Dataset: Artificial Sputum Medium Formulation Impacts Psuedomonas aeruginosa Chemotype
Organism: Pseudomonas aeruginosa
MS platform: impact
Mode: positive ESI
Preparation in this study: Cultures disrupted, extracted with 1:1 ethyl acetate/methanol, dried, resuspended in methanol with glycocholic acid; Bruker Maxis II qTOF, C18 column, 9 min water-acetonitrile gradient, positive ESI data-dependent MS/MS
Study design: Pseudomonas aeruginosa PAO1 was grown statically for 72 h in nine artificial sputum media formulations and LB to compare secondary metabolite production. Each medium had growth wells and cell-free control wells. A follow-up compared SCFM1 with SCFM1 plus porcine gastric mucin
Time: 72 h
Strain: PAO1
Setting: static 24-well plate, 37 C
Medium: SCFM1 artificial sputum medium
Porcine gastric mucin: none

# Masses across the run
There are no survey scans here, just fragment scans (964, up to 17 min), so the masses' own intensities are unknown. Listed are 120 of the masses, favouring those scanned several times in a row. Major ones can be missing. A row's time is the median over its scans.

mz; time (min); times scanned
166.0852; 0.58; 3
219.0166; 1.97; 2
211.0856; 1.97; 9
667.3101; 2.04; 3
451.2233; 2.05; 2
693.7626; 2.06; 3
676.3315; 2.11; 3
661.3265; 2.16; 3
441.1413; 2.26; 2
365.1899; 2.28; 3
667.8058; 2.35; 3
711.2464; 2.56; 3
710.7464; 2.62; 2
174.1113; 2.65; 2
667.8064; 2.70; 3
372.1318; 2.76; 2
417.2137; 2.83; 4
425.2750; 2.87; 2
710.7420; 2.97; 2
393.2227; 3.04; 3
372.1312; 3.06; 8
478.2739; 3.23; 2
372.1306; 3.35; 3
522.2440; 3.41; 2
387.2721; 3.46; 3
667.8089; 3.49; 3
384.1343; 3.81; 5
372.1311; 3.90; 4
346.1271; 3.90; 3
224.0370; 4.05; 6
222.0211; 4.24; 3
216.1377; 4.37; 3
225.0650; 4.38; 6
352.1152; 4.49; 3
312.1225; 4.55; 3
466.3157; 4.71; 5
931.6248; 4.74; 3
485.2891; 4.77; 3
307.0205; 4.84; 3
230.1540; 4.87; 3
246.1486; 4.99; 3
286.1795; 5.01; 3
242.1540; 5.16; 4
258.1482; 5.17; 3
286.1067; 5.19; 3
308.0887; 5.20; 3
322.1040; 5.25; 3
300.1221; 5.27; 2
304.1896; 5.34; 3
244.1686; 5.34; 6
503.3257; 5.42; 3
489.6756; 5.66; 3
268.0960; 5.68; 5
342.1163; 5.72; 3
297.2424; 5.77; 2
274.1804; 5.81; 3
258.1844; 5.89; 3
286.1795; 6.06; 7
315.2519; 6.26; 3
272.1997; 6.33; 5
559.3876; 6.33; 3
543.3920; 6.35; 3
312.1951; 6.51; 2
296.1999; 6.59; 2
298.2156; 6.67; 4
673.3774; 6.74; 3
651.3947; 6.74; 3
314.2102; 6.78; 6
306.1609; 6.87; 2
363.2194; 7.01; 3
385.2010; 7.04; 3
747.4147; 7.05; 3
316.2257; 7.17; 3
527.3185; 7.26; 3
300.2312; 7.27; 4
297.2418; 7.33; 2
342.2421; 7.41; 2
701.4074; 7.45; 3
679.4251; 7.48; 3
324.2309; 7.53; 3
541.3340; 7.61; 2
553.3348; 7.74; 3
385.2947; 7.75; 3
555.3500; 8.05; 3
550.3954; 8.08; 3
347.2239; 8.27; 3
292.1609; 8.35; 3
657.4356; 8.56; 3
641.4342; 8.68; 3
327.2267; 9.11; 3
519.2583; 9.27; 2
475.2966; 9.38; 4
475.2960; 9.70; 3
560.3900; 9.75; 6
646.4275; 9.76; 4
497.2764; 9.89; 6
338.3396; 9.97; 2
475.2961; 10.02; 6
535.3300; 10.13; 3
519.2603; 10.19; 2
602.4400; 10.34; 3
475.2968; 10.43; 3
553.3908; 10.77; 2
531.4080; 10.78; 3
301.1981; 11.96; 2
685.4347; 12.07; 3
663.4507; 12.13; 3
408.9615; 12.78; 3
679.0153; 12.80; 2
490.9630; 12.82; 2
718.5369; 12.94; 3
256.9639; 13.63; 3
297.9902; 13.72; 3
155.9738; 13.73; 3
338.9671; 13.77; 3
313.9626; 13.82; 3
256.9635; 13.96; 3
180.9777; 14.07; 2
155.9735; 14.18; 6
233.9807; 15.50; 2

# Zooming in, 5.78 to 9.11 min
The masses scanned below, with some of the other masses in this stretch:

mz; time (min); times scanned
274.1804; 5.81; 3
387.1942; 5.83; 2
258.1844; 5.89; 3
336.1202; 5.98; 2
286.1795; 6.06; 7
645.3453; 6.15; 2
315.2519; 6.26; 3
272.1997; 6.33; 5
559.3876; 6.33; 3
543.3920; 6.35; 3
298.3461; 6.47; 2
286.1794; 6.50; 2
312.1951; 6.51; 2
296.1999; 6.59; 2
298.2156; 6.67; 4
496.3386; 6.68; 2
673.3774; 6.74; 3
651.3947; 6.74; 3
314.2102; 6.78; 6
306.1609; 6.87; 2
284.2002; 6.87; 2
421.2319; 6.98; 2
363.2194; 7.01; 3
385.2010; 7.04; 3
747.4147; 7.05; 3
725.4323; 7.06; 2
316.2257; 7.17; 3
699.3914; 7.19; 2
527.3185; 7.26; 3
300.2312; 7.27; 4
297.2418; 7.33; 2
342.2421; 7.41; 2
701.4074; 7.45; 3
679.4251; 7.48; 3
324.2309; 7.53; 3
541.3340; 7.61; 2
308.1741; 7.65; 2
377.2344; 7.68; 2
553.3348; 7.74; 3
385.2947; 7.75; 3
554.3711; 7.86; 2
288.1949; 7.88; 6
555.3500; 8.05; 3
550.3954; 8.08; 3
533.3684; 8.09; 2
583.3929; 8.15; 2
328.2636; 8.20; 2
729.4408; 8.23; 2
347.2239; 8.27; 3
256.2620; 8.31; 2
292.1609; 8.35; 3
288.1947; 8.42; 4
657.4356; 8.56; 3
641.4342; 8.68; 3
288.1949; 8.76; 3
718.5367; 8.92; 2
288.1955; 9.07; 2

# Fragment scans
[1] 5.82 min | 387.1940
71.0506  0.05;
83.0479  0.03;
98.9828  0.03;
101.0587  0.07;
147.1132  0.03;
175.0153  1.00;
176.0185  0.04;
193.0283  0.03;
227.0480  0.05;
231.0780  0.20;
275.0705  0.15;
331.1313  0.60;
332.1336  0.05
Precursor loses C4H8 to 331.1313. Fragments: 331.1313 C15H24O6P+, 231.0780 C10H16O4P+, 101.0587 C5H9O2+. Tentative composition C19H32O6P+. (p = 0.66).
Chance of each structure for C19H31O6P [M+H]+: CC(C)(C)c1ccc(OP2(=O)OCC(CO)(CO)CO2)c(C(C)(C)C)c1 (in silico): 0.18; other: 0.82

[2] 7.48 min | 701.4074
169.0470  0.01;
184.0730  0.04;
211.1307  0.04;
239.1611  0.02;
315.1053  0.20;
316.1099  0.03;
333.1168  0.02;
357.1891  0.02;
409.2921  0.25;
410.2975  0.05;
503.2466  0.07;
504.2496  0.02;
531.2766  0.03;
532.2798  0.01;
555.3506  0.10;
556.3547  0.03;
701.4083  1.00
Precursor loses C6H10O4 to 555.3506. [M+Na]+ of C34H62O13; a weak lead is CCCCCCCCCC(CC(=O)O)OC(=O)CC(CCCCCCC)OC1OC(C)C(O)C(O)C1OC1OC(C)C(O)C(O)C1O or something close to it. (p = 0.52). Likely class: Fatty Acyls.
Chance of each structure for C34H62O13 [M+Na]+: CCCCCCCCCC(CC(=O)O)OC(=O)CC(CCCCCCC)OC1OC(C)C(O)C(O)C1OC1OC(C)C(O)C(O)C1O: 0.38; other: 0.62

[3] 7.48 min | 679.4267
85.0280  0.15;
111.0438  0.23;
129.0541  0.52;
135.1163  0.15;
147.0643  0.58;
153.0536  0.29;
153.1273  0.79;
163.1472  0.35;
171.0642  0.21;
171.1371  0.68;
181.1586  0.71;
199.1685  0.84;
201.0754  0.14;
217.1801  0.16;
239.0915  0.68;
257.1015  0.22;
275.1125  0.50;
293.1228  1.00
Elutes with scan 2, and together they fit one molecule, C34H62O13, as [M+Na]+ there and [M+H]+ here. Going by this scan only: Assigned ions: 293.1228 C12H21O8+, 199.1685 C12H23O2+, 181.1586 C12H21O+, 153.1273 C10H17O+. [M+H]+ of C34H62O13; a weak lead is CCCCCCCCCC(CC(=O)OC(CCCCCCC)CC(=O)O)OC1OC(C)C(O)C(O)C1OC1OC(C)C(O)C(O)C1O or something close to it. (p = 0.52). Likely class: Fatty Acyls.
Chance of each structure for C34H62O13 [M+H]+: CCCCCCCCCC(CC(=O)OC(CCCCCCC)CC(=O)O)OC1OC(C)C(O)C(O)C1OC1OC(C)C(O)C(O)C1O: 0.18; CCCCCCCCCC(CC(=O)O)OC(=O)CC(CCCCCCC)OC1OC(C)C(O)C(O)C1OC1OC(C)C(O)C(O)C1O: 0.14; other: 0.68

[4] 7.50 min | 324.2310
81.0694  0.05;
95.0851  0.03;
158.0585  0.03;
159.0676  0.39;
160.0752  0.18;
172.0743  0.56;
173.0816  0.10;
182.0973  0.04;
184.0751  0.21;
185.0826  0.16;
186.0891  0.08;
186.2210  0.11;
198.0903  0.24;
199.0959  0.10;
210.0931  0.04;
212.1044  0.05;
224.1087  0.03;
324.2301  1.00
Formula candidates: C22H30NO+ 0.83. Top candidate: [M+H]+ of C22H29NO. Assuming C22H30NO+: fragments: 212.1044 C14H14NO+, 198.0903 C13H12NO+, 186.0891 C12H12NO+, 184.0751 C12H10NO+, 172.0743 C11H10NO+, 160.0752 C10H10NO+. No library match. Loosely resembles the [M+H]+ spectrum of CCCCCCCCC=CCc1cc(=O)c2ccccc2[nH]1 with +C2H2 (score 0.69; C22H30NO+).

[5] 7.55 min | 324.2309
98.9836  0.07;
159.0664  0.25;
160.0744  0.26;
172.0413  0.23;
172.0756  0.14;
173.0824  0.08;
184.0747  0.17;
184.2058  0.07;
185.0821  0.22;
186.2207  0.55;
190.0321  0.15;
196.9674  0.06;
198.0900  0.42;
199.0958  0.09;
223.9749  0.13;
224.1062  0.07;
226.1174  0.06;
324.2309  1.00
Formula candidates: C22H30NO+ 0.72. Top candidate: [M+H]+ of C22H29NO. Assuming C22H30NO+: fragment formulas: 198.0900 C13H12NO+, 184.0747 C12H10NO+, 172.0756 C11H10NO+, 160.0744 C10H10NO+. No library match.

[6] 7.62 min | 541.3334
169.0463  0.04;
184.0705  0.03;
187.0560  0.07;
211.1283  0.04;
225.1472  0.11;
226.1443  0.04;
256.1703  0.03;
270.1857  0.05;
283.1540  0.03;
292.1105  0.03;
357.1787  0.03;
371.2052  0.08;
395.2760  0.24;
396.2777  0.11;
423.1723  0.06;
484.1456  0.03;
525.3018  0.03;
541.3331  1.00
Precursor loses C6H10O4 to 395.2760. Tentative composition C27H50NaO9+. A better scan would help confirm this. (p = 0.75).
Chance of each structure for C27H50O9 [M+Na]+: CCCCCCCC(COC1OC(C)C(O)C(O)C1O)CC(=O)OC(CCCCCCC)CC(=O)O: 0.07; CCCCCCCC(CC(=O)OC(CCCCCCC)CC(=O)O)OCC1OC(C)C(O)C(O)C1O: 0.03; CCCCCCCCC(CC(=O)OC(CCCCCCC)CC(=O)O)OC1OC(C)C(O)C(O)C1O: 0.03; other: 0.87

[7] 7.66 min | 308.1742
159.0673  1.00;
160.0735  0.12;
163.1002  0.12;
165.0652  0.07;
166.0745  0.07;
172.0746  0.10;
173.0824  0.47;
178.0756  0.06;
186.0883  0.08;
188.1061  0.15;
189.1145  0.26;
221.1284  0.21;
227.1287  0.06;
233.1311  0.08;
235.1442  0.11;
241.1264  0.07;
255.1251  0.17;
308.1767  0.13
Tentative composition C19H22N3O+. A better scan would help confirm this. (p = 0.82)

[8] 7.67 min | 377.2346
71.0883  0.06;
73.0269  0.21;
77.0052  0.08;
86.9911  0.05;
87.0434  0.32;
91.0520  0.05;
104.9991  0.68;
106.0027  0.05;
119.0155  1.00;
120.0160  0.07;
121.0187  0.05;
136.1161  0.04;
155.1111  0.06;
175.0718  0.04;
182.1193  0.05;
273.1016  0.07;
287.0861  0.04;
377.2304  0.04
Assigned ions: 119.0155 C4H7O2S+, 104.9991 C3H5O2S+, 87.0434 C4H7O2+. Likely formula C19H36O5S ([M+H]+, ion C19H37O5S+). (p = 0.87) Likely class: Carboxylic acids and derivatives.

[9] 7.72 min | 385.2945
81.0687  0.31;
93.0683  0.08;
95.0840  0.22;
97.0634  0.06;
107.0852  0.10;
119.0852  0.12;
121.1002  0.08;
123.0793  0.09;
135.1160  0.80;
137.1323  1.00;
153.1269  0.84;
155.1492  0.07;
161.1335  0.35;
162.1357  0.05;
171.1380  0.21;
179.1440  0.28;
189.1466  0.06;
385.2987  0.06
Assigned product ions: 153.1269 C10H17O+, 137.1323 C10H17+, 135.1160 C10H15+. Tentative composition C22H41O5+. (p = 0.72)

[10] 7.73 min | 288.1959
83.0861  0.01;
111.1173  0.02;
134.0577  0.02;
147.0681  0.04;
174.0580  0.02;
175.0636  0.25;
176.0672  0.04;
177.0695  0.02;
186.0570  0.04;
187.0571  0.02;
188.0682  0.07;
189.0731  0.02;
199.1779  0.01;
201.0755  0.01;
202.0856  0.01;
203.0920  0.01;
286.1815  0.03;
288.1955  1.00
Assigned ions: 202.0856 C12H12NO2+, 188.0682 C11H10NO2+, 134.0577 C8H8NO+, 111.1173 C8H15+. The ion is C18H26NO2+.

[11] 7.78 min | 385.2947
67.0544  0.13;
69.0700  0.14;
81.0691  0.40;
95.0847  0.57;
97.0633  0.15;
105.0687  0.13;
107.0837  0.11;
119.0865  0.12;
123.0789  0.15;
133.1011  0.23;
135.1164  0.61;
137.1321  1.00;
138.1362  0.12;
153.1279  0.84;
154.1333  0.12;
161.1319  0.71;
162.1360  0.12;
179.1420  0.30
Assigned product ions: 161.1319 C12H17+, 153.1279 C10H17O+, 137.1321 C10H17+. Tentative composition C22H41O5+. (p = 0.72)

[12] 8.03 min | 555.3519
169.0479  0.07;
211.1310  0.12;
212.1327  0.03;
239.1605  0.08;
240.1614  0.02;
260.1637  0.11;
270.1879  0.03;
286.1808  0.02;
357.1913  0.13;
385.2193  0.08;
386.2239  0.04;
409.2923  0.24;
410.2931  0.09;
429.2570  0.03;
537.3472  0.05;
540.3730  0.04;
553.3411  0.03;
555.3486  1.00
Precursor loses C6H10O4 to 409.2923. Fragment formulas: 357.1913 C18H29O7+, 169.0479 C8H9O4+. [M+Na]+ of C28H52O9; a weak lead is CCCCCCCCCC(CC(=O)O)OC(=O)CC(CCCCCCC)OC1OC(C)C(O)C(O)C1O or something close to it. (p = 0.51). Likely class: Fatty Acyls.
Chance of each structure for C28H52O9 [M+Na]+: CCCCCCCCCC(CC(=O)O)OC(=O)CC(CCCCCCC)OC1OC(C)C(O)C(O)C1O: 0.40; CCCCCCCCCC(CC(=O)OC(CCCCCCC)CC(=O)O)OC1OC(C)C(O)C(O)C1O: 0.15; other: 0.45

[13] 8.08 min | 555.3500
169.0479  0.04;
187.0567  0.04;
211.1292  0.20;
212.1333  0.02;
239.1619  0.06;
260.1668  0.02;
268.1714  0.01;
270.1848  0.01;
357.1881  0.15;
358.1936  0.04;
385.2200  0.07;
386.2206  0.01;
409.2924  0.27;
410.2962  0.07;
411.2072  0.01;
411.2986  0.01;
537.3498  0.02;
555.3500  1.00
Precursor loses C6H10O4 to 409.2924. Peaks explained: 187.0567 C6H12NaO5+, 169.0479 C8H9O4+. [M+Na]+ of C28H52O9; a weak lead is CCCCCCCCCC(CC(=O)O)OC(=O)CC(CCCCCCC)OC1OC(C)C(O)C(O)C1O or something close to it. (p = 0.52). Likely class: Fatty Acyls.
Chance of each structure for C28H52O9 [M+Na]+: CCCCCCCCCC(CC(=O)O)OC(=O)CC(CCCCCCC)OC1OC(C)C(O)C(O)C1O: 0.40; CCCCCCCCCC(CC(=O)OC(CCCCCCC)CC(=O)O)OC1OC(C)C(O)C(O)C1O: 0.15; other: 0.45

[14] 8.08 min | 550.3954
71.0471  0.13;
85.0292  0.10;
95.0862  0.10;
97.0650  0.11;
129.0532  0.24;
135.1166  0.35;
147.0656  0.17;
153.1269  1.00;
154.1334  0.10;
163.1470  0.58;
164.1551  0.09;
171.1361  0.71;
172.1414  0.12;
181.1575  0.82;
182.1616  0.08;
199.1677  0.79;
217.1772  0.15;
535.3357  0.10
Comes out with scan 12, and the two masses fit one molecule, C28H52O9, as [M+Na]+ there and [M+NH4]+ here. That would make the ion C28H56NO9+.

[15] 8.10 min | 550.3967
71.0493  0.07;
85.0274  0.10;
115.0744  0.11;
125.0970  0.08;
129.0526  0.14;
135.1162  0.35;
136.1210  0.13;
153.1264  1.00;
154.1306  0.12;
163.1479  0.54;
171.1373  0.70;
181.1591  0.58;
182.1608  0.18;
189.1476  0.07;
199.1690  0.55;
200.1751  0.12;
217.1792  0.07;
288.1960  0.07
Appears at about the same time as scan 12, and together they fit one molecule, C28H52O9, as [M+Na]+ there and [M+NH4]+ here. The ion is then C28H56NO9+.

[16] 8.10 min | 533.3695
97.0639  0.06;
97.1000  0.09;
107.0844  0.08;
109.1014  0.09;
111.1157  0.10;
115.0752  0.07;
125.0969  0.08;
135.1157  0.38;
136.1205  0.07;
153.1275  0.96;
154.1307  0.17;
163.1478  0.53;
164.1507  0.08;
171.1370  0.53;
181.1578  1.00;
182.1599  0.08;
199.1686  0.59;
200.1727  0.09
Elutes with scan 12, and the two masses fit one molecule, C28H52O9, as [M+Na]+ there and [M+H]+ here. From this scan alone: Fragments: 199.1686 C12H23O2+, 181.1578 C12H21O+, 163.1478 C12H19+, 153.1275 C10H17O+. [M+H]+ of C28H52O9; a weak lead is CCCCCCCCCC(CC(=O)OC(CCCCCCC)CC(=O)O)OC1OC(C)C(O)C(O)C1O or something close to it. (p = 0.53). Likely class: Fatty Acyls.
Chance of each structure for C28H52O9 [M+H]+: CCCCCCCCCC(CC(=O)OC(CCCCCCC)CC(=O)O)OC1OC(C)C(O)C(O)C1O: 0.26; CCCCCCCCCC(CC(=O)O)OC(=O)CC(CCCCCCC)OC1OC(C)C(O)C(O)C1O: 0.18; other: 0.56

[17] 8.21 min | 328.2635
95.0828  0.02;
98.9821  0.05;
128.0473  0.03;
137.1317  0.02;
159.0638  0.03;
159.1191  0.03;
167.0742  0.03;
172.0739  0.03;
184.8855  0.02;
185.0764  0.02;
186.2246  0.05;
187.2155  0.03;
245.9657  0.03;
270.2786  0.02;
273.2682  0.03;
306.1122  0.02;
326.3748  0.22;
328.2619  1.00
Tentative composition C22H34NO+. A better scan would help confirm this.

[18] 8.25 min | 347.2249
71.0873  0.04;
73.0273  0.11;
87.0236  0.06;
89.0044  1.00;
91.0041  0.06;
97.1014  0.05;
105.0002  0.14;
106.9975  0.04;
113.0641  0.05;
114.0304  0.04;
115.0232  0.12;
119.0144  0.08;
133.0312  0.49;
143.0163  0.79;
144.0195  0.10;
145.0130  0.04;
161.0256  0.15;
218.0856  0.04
Assigned ions: 143.0163 C6H7O2S+, 133.0312 C5H9O2S+, 89.0044 C3H5OS+. [M+H]+ of C18H34O4S; a weak lead is 3-(3-dodecoxy-3-oxopropyl)sulfanylpropanoic acid, CCCCCCCCCCCCOC(=O)CCSCCC(=O)O or something close to it. (p = 0.58)

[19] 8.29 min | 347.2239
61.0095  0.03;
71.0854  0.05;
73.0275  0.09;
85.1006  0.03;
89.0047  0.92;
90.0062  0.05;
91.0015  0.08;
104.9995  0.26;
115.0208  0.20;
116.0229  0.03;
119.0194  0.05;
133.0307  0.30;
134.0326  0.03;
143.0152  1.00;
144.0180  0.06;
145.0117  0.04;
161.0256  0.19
Assigned ions: 143.0152 C6H7O2S+, 133.0307 C5H9O2S+, 89.0047 C3H5OS+. [M+H]+ of C18H34O4S; a weak lead is 3-(3-dodecoxy-3-oxopropyl)sulfanylpropanoic acid, CCCCCCCCCCCCOC(=O)CCSCCC(=O)O or something close to it. (p = 0.59)

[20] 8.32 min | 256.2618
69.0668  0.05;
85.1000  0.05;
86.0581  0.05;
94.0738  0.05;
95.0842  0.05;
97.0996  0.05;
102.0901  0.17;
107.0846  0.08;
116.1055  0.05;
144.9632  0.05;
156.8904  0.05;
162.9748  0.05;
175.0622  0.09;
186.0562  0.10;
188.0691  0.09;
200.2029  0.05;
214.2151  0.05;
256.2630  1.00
Precursor loses C3H6 to 214.2151. Assigned product ions: 107.0846 C8H11+, 102.0901 C5H12NO+, 86.0581 C4H8NO+, 85.1000 C6H13+. Likely formula C16H33NO ([M+H]+, ion C16H34NO+).

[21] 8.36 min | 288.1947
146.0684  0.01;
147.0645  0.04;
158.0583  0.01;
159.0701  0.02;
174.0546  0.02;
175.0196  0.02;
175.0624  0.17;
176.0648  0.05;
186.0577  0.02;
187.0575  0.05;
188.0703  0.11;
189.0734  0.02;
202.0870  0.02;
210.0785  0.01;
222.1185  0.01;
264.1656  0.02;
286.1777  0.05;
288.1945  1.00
The ion is C18H26NO2+. A better scan would help confirm this. (p = 0.94)

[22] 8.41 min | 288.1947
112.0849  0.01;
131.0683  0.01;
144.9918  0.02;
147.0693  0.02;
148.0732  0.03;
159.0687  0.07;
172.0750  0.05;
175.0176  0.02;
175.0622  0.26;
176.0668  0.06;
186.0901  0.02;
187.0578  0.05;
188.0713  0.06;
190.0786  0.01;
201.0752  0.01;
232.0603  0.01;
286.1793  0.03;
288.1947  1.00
The ion is C18H26NO2+. A better scan would help confirm this. (p = 0.96)

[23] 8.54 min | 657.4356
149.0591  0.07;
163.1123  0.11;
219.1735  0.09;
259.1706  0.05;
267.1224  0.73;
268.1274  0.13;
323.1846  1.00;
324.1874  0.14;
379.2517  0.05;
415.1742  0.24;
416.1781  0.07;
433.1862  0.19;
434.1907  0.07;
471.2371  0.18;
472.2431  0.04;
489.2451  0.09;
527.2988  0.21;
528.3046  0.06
Assigned ions: 323.1846 C18H27O5+, 267.1224 C14H19O5+. [M+H]+ of C39H60O8; best candidate, uncertain: CC(C)(C)c1cc(CCC(=O)OCC(CO)(CO)COC(=O)CCc2cc(C(C)(C)C)c(O)c(C(C)(C)C)c2)cc(C(C)(C)C)c1O. (p = 0.65). Likely class: Benzene and substituted derivatives.
Chance of each structure for C39H60O8 [M+H]+: CC(C)(C)c1cc(CCC(=O)OCC(CO)(CO)COC(=O)CCc2cc(C(C)(C)C)c(O)c(C(C)(C)C)c2)cc(C(C)(C)C)c1O: 0.65; CC(C)(C)c1cc(CCC(=O)OCC(C)(COC(=O)CCc2cc(C(C)(C)C)c(O)c(C(C)(C)C)c2)C(O)O)cc(C(C)(C)C)c1O: 0.07; other: 0.28

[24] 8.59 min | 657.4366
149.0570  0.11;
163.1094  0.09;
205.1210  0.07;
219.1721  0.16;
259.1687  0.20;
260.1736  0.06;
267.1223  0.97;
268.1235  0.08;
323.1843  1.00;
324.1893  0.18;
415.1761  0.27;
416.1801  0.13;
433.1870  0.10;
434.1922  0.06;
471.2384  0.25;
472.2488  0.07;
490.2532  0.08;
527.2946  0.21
Assigned product ions: 323.1843 C18H27O5+, 267.1223 C14H19O5+. [M+H]+ of C39H60O8; best candidate, uncertain: CC(C)(C)c1cc(CCC(=O)OCC(CO)(CO)COC(=O)CCc2cc(C(C)(C)C)c(O)c(C(C)(C)C)c2)cc(C(C)(C)C)c1O. (p = 0.62). Likely class: Benzene and substituted derivatives.
Chance of each structure for C39H60O8 [M+H]+: CC(C)(C)c1cc(CCC(=O)OCC(CO)(CO)COC(=O)CCc2cc(C(C)(C)C)c(O)c(C(C)(C)C)c2)cc(C(C)(C)C)c1O: 0.62; CC(C)(C)c1cc(CCC(=O)OCC(C)(COC(=O)CCc2cc(C(C)(C)C)c(O)c(C(C)(C)C)c2)C(O)O)cc(C(C)(C)C)c1O: 0.07; other: 0.31

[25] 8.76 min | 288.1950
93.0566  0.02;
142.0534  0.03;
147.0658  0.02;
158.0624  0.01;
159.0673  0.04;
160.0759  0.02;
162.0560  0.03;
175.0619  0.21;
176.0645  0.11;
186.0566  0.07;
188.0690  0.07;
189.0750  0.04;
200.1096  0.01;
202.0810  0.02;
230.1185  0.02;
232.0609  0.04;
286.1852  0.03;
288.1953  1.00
The ion is C18H26NO2+. A better scan would help confirm this. (p = 0.96)

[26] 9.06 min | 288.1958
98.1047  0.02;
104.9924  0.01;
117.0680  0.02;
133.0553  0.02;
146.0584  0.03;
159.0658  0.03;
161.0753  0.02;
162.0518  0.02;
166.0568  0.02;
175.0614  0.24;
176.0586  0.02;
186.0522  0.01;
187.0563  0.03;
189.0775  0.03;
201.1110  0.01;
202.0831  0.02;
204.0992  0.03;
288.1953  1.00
Fragments: 204.0992 C12H14NO2+, 202.0831 C12H12NO2+, 146.0584 C9H8NO+, 117.0680 C9H9+. Tentative composition C18H26NO2+. (p = 0.76) Likely class: Quinolines and derivatives.

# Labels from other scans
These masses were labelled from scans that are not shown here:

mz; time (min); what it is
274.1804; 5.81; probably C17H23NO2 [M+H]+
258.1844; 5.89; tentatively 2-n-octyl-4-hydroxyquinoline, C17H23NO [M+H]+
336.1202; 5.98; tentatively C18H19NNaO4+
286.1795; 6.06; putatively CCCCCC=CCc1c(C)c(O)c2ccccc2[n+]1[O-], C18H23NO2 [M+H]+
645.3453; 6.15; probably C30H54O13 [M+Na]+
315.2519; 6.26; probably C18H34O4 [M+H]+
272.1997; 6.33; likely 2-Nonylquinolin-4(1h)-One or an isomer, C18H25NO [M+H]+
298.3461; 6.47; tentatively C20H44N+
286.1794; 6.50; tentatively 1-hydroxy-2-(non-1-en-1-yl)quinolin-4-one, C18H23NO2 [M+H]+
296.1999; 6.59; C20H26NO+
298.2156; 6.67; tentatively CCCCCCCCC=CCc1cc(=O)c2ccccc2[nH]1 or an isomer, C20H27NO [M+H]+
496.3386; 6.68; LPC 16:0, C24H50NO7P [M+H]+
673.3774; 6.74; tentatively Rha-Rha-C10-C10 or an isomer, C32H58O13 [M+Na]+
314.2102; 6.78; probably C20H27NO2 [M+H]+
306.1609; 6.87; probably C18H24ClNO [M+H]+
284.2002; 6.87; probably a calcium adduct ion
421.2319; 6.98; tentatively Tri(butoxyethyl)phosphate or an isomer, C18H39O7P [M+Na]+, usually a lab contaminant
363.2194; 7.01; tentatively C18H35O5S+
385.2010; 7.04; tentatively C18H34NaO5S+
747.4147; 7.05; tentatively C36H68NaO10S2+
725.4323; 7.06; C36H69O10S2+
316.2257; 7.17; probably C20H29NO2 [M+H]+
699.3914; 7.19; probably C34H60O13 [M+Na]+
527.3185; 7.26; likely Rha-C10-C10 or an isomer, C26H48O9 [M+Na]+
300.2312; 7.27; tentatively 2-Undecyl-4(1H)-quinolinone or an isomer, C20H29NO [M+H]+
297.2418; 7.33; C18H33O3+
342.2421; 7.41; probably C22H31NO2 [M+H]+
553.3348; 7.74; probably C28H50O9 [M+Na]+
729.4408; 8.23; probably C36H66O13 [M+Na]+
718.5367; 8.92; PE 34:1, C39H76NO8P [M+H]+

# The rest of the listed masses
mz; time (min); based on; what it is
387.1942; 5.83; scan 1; tentatively C19H32O6P+
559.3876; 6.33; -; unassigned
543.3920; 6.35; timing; probably [2M+H]+ of the molecule that gives 272.1997 (likely 2-Nonylquinolin-4(1h)-One or an isomer)
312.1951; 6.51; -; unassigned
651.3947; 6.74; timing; probably [M+H]+ of the molecule that gives 673.3774 (tentatively Rha-Rha-C10-C10 or an isomer)
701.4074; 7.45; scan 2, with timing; tentatively CCCCCCCCCC(CC(=O)O)OC(=O)CC(CCCCCCC)OC1OC(C)C(O)C(O)C1OC1OC(C)C(O)C(O)C1O or an isomer, C34H62O13 [M+Na]+, though it may just be [M+Na]+ of the molecule that gives 679.4251 (C34H62O13)
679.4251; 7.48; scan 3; tentatively CCCCCCCCCC(CC(=O)OC(CCCCCCC)CC(=O)O)OC1OC(C)C(O)C(O)C1OC1OC(C)C(O)C(O)C1O or an isomer, C34H62O13 [M+H]+
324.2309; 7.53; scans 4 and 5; unassigned
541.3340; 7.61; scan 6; tentatively C27H50NaO9+
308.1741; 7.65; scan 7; tentatively C19H22N3O+
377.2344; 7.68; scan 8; probably C19H36O5S [M+H]+
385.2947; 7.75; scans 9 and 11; tentatively C22H41O5+
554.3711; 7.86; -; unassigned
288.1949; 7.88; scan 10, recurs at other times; probably C18H26NO2+ (perhaps background, or a peak's tail)
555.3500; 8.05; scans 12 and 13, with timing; tentatively CCCCCCCCCC(CC(=O)O)OC(=O)CC(CCCCCCC)OC1OC(C)C(O)C(O)C1O or an isomer, C28H52O9 [M+Na]+, though it may just be [M+Na]+ of the molecule that gives 533.3684 (C28H52O9)
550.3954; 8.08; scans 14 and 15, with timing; probably [M+NH4]+ of the molecule that gives 533.3684 (C28H52O9)
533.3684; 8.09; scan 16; tentatively CCCCCCCCCC(CC(=O)OC(CCCCCCC)CC(=O)O)OC1OC(C)C(O)C(O)C1O or an isomer, C28H52O9 [M+H]+
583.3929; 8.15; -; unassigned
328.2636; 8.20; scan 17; tentatively C22H34NO+
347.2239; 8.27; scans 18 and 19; tentatively 3-(3-dodecoxy-3-oxopropyl)sulfanylpropanoic acid or an isomer, C18H34O4S [M+H]+, usually a lab contaminant
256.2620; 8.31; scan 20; probably C16H33NO [M+H]+
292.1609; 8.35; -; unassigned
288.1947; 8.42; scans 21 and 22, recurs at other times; probably C18H26NO2+ (perhaps background, or a peak's tail)
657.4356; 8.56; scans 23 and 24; tentatively CC(C)(C)c1cc(CCC(=O)OCC(CO)(CO)COC(=O)CCc2cc(C(C)(C)C)c(O)c(C(C)(C)C)c2)cc(C(C)(C)C)c1O, C39H60O8 [M+H]+, usually a lab contaminant
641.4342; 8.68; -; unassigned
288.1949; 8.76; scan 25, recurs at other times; probably C18H26NO2+ (perhaps background, or a peak's tail)
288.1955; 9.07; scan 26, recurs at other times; tentatively C18H26NO2+ (perhaps background, or a peak's tail)

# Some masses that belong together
- At 6.33 min, 2 masses probably come from one molecule, likely 2-Nonylquinolin-4(1h)-One or an isomer (C18H25NO): 272.1997 [M+H]+ and 543.3920 [2M+H]+.
- At 6.74 min, 2 masses probably come from one molecule, tentatively Rha-Rha-C10-C10 or an isomer (C32H58O13): 673.3774 [M+Na]+ and 651.3947 [M+H]+.
- At 8.09 min, 2 masses probably come from one molecule, tentatively CCCCCCCCCC(CC(=O)OC(CCCCCCC)CC(=O)O)OC1OC(C)C(O)C(O)C1O or an isomer (C28H52O9): 533.3684 [M+H]+ and 550.3954 [M+NH4]+.